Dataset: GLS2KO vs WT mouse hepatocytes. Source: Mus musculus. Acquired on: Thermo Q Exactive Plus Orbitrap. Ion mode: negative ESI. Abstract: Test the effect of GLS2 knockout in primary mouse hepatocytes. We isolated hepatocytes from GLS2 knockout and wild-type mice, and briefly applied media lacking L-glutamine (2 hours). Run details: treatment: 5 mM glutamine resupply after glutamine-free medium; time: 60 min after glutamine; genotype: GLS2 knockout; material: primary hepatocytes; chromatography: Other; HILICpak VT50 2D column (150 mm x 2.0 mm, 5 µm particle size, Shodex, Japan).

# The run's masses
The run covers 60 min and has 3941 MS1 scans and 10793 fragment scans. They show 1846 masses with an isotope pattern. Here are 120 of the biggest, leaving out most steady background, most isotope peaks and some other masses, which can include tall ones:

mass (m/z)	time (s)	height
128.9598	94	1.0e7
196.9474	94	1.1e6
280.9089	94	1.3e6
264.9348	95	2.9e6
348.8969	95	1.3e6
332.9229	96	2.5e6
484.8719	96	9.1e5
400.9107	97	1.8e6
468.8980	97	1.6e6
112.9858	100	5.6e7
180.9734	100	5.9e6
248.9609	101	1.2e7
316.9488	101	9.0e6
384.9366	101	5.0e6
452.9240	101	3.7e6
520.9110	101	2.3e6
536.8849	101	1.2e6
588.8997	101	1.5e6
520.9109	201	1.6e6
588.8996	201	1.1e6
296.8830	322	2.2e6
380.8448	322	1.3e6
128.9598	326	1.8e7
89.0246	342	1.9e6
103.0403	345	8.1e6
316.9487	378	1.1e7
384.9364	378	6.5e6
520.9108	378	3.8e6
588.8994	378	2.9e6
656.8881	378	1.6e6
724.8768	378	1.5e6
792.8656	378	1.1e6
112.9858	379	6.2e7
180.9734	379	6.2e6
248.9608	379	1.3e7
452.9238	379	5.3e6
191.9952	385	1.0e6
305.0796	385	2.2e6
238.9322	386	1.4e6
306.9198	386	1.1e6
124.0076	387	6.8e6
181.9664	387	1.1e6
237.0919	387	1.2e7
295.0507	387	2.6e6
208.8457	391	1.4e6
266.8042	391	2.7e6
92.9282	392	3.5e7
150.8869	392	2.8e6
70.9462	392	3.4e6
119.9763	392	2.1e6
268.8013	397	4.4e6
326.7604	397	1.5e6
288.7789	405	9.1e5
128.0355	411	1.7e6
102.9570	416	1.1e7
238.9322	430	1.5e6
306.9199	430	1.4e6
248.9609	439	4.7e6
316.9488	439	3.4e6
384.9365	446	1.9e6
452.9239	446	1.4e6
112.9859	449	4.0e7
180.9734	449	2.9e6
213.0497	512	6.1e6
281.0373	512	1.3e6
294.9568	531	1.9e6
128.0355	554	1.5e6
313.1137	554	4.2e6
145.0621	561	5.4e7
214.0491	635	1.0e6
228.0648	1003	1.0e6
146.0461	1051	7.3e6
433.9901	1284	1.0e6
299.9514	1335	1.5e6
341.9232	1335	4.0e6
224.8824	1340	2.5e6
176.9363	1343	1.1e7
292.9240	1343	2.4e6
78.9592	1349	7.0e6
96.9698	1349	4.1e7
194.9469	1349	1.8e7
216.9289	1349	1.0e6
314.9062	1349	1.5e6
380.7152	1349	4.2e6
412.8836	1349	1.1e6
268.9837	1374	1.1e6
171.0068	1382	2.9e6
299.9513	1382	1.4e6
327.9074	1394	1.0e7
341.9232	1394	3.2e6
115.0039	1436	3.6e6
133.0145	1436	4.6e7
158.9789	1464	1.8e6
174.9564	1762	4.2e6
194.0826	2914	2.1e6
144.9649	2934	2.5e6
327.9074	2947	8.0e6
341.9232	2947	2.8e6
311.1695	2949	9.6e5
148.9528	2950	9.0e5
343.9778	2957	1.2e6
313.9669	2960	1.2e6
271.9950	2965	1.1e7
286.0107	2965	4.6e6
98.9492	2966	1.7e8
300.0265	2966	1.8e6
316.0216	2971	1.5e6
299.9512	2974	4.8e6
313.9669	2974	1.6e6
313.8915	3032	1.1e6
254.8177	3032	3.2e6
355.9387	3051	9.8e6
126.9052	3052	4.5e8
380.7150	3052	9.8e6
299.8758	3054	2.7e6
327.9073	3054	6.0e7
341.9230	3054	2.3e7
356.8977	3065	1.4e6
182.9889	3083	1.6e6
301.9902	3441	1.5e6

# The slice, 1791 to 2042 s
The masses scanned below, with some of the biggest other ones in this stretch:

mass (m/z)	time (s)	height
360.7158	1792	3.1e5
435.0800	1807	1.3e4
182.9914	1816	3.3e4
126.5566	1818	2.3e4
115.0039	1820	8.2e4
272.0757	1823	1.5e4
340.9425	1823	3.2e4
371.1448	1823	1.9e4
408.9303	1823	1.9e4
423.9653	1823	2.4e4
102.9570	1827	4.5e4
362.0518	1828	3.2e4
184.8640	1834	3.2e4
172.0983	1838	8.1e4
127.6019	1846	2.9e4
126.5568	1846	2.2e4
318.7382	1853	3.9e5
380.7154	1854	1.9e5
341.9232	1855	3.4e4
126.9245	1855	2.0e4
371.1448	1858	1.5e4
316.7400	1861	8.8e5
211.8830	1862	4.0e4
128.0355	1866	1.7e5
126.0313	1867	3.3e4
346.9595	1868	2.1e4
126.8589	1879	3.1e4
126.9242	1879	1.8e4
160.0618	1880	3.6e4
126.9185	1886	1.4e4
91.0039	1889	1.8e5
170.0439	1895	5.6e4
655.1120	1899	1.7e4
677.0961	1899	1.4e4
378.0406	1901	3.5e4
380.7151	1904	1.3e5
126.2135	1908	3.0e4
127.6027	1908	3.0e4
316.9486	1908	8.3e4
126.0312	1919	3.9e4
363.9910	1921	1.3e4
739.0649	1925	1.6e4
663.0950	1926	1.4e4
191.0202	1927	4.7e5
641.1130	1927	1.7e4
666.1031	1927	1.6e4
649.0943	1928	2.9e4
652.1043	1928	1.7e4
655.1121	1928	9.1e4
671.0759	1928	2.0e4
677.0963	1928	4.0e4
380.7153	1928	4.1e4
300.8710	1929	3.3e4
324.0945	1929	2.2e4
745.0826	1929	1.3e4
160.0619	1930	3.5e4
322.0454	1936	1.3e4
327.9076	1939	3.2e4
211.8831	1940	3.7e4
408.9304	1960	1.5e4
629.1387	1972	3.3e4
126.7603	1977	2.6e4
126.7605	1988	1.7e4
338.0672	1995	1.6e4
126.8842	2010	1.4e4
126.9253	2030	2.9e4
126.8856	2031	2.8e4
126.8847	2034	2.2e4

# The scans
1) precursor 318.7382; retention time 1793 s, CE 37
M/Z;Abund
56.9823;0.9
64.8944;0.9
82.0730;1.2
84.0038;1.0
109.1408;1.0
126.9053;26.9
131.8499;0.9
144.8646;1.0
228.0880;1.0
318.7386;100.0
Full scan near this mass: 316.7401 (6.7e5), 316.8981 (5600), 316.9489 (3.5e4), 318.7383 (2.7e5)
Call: Reads as inorganic or metal-containing ion.

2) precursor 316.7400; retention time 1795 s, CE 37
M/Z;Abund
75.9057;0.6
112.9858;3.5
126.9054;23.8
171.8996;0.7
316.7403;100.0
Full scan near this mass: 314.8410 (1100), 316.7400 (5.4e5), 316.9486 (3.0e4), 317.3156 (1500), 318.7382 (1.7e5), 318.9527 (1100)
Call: Reads as inorganic or metal-containing ion.

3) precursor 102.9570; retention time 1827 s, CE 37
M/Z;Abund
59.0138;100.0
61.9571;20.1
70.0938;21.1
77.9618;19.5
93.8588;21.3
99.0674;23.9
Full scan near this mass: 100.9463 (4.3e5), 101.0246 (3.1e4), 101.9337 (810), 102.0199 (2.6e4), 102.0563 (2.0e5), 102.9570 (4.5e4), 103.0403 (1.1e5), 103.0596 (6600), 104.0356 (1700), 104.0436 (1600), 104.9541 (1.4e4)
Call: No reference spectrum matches. Formula: undetermined. The spectrum may be mixed.

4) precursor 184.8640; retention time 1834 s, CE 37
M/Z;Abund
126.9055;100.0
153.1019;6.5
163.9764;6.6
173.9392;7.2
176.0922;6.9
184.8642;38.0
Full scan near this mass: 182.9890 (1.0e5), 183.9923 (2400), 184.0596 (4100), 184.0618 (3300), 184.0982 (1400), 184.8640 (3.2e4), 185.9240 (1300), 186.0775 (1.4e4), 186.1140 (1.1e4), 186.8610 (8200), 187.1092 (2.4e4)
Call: Reads as inorganic or metal-containing ion.

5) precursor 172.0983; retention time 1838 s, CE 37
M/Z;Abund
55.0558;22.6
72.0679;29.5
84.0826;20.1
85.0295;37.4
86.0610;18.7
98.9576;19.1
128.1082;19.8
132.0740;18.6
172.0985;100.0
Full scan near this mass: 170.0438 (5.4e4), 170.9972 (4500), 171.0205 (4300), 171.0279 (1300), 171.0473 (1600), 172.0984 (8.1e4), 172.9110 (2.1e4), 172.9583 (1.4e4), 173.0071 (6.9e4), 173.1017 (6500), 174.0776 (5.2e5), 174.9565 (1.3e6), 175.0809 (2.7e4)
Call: C8H14NO3-; most likely C8H15NO3 as [M-H]-. No structure assigned.
Assigned peaks:
  m/z 172.0985 C8H14NO3- (precursor)
  m/z 128.1082 C7H14NO- (CO2 lost)
  m/z 86.0610 C4H8NO- (C4H6O2 lost)
  m/z 85.0295 C4H5O2- (C4H9NO lost)
  m/z 84.0826 C5H10N- (C3H4O3 lost)
  m/z 55.0558 C4H7-
Chance of each structure for C8H15NO3 [M-H]-:
  Acrylamide-sodium acrylate resin, CCC(CC(C)C(=O)O)C(N)=O, p=8%
  CC1CN(C(C)(C)C(=O)O)CO1 (in silico), p=5%
  not listed, p=87%

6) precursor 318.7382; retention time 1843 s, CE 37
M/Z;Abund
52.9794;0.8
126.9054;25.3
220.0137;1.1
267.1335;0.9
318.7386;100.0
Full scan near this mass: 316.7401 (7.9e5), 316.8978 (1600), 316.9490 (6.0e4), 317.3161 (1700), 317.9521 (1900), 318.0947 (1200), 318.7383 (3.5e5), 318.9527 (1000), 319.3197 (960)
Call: Reads as inorganic or metal-containing ion.

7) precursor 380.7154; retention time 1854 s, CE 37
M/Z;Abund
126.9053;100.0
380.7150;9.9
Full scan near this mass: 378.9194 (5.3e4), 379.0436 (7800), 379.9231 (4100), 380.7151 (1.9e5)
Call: Reads as inorganic or metal-containing ion.

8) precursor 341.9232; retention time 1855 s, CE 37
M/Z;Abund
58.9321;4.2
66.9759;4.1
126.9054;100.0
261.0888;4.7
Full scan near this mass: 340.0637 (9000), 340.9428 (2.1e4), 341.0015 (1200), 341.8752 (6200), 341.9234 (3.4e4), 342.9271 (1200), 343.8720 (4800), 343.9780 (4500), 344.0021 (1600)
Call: Reads as inorganic or metal-containing ion.

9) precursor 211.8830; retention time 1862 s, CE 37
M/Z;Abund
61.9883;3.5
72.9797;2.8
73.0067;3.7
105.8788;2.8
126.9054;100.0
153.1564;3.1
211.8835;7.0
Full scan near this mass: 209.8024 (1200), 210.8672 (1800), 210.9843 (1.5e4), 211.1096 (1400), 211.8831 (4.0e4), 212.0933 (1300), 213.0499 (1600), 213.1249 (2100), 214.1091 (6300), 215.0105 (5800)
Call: Reads as inorganic or metal-containing ion.

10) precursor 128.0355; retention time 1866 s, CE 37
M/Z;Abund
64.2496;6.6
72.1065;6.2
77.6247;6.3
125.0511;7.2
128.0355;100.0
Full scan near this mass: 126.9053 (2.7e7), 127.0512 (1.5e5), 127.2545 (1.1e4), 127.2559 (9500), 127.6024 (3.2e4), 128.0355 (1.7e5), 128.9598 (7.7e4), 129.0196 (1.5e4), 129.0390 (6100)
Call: Tentative composition C5H6NO3-. This ion alone may not settle the call.

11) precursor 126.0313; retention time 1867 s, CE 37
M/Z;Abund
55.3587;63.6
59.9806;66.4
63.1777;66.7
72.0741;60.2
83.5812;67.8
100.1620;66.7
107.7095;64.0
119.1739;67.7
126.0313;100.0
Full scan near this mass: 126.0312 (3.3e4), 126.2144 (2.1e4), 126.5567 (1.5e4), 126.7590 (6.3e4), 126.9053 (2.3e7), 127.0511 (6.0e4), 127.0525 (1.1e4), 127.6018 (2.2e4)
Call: Tentative composition C4H4N3O2-. This ion alone may not settle the call. Some main peaks are unassigned, so the spectrum may be mixed. The spectrum may be mixed.

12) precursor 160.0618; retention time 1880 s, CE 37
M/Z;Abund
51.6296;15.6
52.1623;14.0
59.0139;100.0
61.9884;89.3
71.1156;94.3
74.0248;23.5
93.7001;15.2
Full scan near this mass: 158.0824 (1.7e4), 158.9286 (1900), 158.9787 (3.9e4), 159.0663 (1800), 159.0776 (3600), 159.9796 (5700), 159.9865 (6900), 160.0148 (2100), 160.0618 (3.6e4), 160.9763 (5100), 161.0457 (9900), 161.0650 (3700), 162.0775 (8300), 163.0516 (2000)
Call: Ion formula C6H10NO4-; adduct and structure open.
Assigned peaks:
  m/z 74.0248 C2H4NO2- (C4H6O2 lost)
  m/z 59.0139 C2H3O2-

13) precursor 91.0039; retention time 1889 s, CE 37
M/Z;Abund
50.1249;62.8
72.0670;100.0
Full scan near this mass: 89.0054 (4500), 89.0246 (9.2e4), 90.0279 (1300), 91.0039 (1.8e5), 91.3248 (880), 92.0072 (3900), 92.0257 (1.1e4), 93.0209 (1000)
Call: Tentative composition C2H3O4-. This ion alone may not settle the call. Some main peaks are unassigned, so the spectrum may be mixed.

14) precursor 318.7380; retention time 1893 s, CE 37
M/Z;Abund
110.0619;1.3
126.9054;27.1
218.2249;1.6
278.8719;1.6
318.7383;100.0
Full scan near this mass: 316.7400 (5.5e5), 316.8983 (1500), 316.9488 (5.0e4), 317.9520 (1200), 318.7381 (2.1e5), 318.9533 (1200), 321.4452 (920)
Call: Reads as inorganic or metal-containing ion.

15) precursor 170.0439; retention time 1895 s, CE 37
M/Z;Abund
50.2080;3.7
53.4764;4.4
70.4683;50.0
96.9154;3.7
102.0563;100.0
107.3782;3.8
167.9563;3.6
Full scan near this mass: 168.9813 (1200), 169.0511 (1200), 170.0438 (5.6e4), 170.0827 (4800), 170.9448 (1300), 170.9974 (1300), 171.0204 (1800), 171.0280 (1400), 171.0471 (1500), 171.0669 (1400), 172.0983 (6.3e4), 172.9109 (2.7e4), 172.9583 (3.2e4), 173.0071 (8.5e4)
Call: Tentative composition C5H9NNaO4-. This ion alone may not settle the call.
Assigned peaks:
  m/z 102.0563 C4H8NO2- (CHNaO2 lost)

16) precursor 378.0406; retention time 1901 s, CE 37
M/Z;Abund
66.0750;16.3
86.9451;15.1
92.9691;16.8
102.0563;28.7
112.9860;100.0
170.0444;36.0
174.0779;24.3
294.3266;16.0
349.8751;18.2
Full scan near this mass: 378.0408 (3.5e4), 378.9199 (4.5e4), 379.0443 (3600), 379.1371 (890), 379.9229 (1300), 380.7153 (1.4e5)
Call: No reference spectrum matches. Formula: undetermined.

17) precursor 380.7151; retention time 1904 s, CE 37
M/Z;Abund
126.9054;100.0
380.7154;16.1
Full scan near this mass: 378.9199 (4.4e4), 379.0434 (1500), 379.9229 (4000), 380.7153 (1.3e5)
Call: Reads as inorganic or metal-containing ion.

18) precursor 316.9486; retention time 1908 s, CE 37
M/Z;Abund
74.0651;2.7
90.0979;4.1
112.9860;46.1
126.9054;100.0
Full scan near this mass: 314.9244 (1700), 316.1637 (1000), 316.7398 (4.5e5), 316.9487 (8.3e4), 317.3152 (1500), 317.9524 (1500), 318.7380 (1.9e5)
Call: Reads as inorganic or metal-containing ion. The spectrum may be mixed.

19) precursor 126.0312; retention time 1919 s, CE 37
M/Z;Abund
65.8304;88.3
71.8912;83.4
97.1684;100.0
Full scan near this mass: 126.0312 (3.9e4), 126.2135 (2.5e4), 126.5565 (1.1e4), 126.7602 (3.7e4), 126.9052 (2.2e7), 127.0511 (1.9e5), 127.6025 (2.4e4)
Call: Tentative composition C4H4N3O2-. This ion alone may not settle the call. Some main peaks are unassigned, so the spectrum may be mixed. The spectrum may be mixed.

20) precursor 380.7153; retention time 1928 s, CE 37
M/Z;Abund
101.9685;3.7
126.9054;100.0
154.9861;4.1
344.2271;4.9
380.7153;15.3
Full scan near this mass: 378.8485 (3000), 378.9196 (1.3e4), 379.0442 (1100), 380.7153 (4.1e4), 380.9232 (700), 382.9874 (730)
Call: Reads as inorganic or metal-containing ion.

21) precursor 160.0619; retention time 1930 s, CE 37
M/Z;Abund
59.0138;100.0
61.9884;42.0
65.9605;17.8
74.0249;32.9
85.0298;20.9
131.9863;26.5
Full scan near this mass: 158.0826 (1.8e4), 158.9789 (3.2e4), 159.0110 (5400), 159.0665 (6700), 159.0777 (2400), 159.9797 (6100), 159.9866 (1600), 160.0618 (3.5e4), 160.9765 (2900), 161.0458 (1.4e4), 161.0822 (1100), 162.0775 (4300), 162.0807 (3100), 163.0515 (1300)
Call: Ion formula C6H10NO4-; adduct and structure open.
Assigned peaks:
  m/z 85.0298 C4H5O2- (C2H5NO2 lost)
  m/z 74.0249 C2H4NO2- (C4H6O2 lost)
  m/z 59.0138 C2H3O2-

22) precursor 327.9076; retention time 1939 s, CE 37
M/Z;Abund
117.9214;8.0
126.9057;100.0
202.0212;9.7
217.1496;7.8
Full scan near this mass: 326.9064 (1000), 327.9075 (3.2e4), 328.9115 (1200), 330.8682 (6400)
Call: Reads as inorganic or metal-containing ion.

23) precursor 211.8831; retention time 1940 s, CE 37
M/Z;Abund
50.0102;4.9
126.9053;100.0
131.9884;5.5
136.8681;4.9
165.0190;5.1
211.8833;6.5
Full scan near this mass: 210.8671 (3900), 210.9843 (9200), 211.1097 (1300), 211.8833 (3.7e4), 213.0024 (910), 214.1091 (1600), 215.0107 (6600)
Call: Reads as inorganic or metal-containing ion.

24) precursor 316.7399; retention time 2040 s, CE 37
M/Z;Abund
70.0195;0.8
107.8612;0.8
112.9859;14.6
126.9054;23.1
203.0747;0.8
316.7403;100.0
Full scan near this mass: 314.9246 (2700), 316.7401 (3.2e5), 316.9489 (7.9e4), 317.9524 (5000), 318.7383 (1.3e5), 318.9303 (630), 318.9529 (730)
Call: Reads as inorganic or metal-containing ion.

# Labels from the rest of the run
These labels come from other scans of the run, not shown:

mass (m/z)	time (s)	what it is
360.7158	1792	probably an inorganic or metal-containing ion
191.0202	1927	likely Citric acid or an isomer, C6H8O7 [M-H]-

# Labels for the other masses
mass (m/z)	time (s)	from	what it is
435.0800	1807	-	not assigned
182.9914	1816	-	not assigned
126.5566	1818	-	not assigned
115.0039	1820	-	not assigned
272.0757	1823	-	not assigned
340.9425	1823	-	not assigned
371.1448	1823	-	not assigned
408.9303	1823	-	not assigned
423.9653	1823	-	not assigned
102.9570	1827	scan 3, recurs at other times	not assigned (perhaps background, or a peak's tail)
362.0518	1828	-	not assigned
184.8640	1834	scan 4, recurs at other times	probably an inorganic or metal-containing ion (perhaps background, or a peak's tail)
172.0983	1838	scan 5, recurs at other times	probably C8H15NO3 [M-H]- (perhaps background, or a peak's tail)
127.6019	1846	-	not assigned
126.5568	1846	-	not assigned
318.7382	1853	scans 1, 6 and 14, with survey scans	probably an isotope peak of 316.7400
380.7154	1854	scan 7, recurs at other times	probably an inorganic or metal-containing ion (perhaps background, or a peak's tail)
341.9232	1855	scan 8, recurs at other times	probably an inorganic or metal-containing ion (perhaps background, or a peak's tail)
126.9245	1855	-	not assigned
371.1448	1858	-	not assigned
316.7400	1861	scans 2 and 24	probably an inorganic or metal-containing ion
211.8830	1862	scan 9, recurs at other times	probably an inorganic or metal-containing ion (perhaps background, or a peak's tail)
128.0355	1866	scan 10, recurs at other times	tentatively C5H6NO3- (perhaps background, or a peak's tail)
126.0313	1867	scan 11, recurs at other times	tentatively C4H4N3O2- (the spectrum may be mixed) (perhaps background, or a peak's tail)
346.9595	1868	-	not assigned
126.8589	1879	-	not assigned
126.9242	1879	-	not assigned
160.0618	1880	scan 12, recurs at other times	C6H10NO4- (perhaps background, or a peak's tail)
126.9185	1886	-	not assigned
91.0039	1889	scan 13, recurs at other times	tentatively C2H3O4- (the spectrum may be mixed) (perhaps background, or a peak's tail)
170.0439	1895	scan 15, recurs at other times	tentatively C5H9NNaO4- (perhaps background, or a peak's tail)
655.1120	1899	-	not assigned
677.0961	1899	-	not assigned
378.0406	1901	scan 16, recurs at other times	not assigned (perhaps background, or a peak's tail)
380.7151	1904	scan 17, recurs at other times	probably an inorganic or metal-containing ion (perhaps background, or a peak's tail)
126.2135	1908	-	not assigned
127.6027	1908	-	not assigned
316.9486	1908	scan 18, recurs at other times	probably an inorganic or metal-containing ion (perhaps background, or a peak's tail)
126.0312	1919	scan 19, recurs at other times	tentatively C4H4N3O2- (the spectrum may be mixed) (perhaps background, or a peak's tail)
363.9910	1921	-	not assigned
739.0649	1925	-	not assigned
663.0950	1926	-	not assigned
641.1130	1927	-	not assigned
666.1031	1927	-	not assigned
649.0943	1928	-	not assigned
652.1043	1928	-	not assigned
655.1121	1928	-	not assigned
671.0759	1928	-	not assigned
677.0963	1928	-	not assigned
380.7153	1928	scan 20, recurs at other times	probably an inorganic or metal-containing ion (perhaps background, or a peak's tail)
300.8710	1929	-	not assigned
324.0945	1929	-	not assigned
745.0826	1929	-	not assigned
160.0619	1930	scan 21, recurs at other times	C6H10NO4- (perhaps background, or a peak's tail)
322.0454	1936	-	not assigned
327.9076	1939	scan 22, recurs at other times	probably an inorganic or metal-containing ion (perhaps background, or a peak's tail)
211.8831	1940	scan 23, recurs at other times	probably an inorganic or metal-containing ion (perhaps background, or a peak's tail)
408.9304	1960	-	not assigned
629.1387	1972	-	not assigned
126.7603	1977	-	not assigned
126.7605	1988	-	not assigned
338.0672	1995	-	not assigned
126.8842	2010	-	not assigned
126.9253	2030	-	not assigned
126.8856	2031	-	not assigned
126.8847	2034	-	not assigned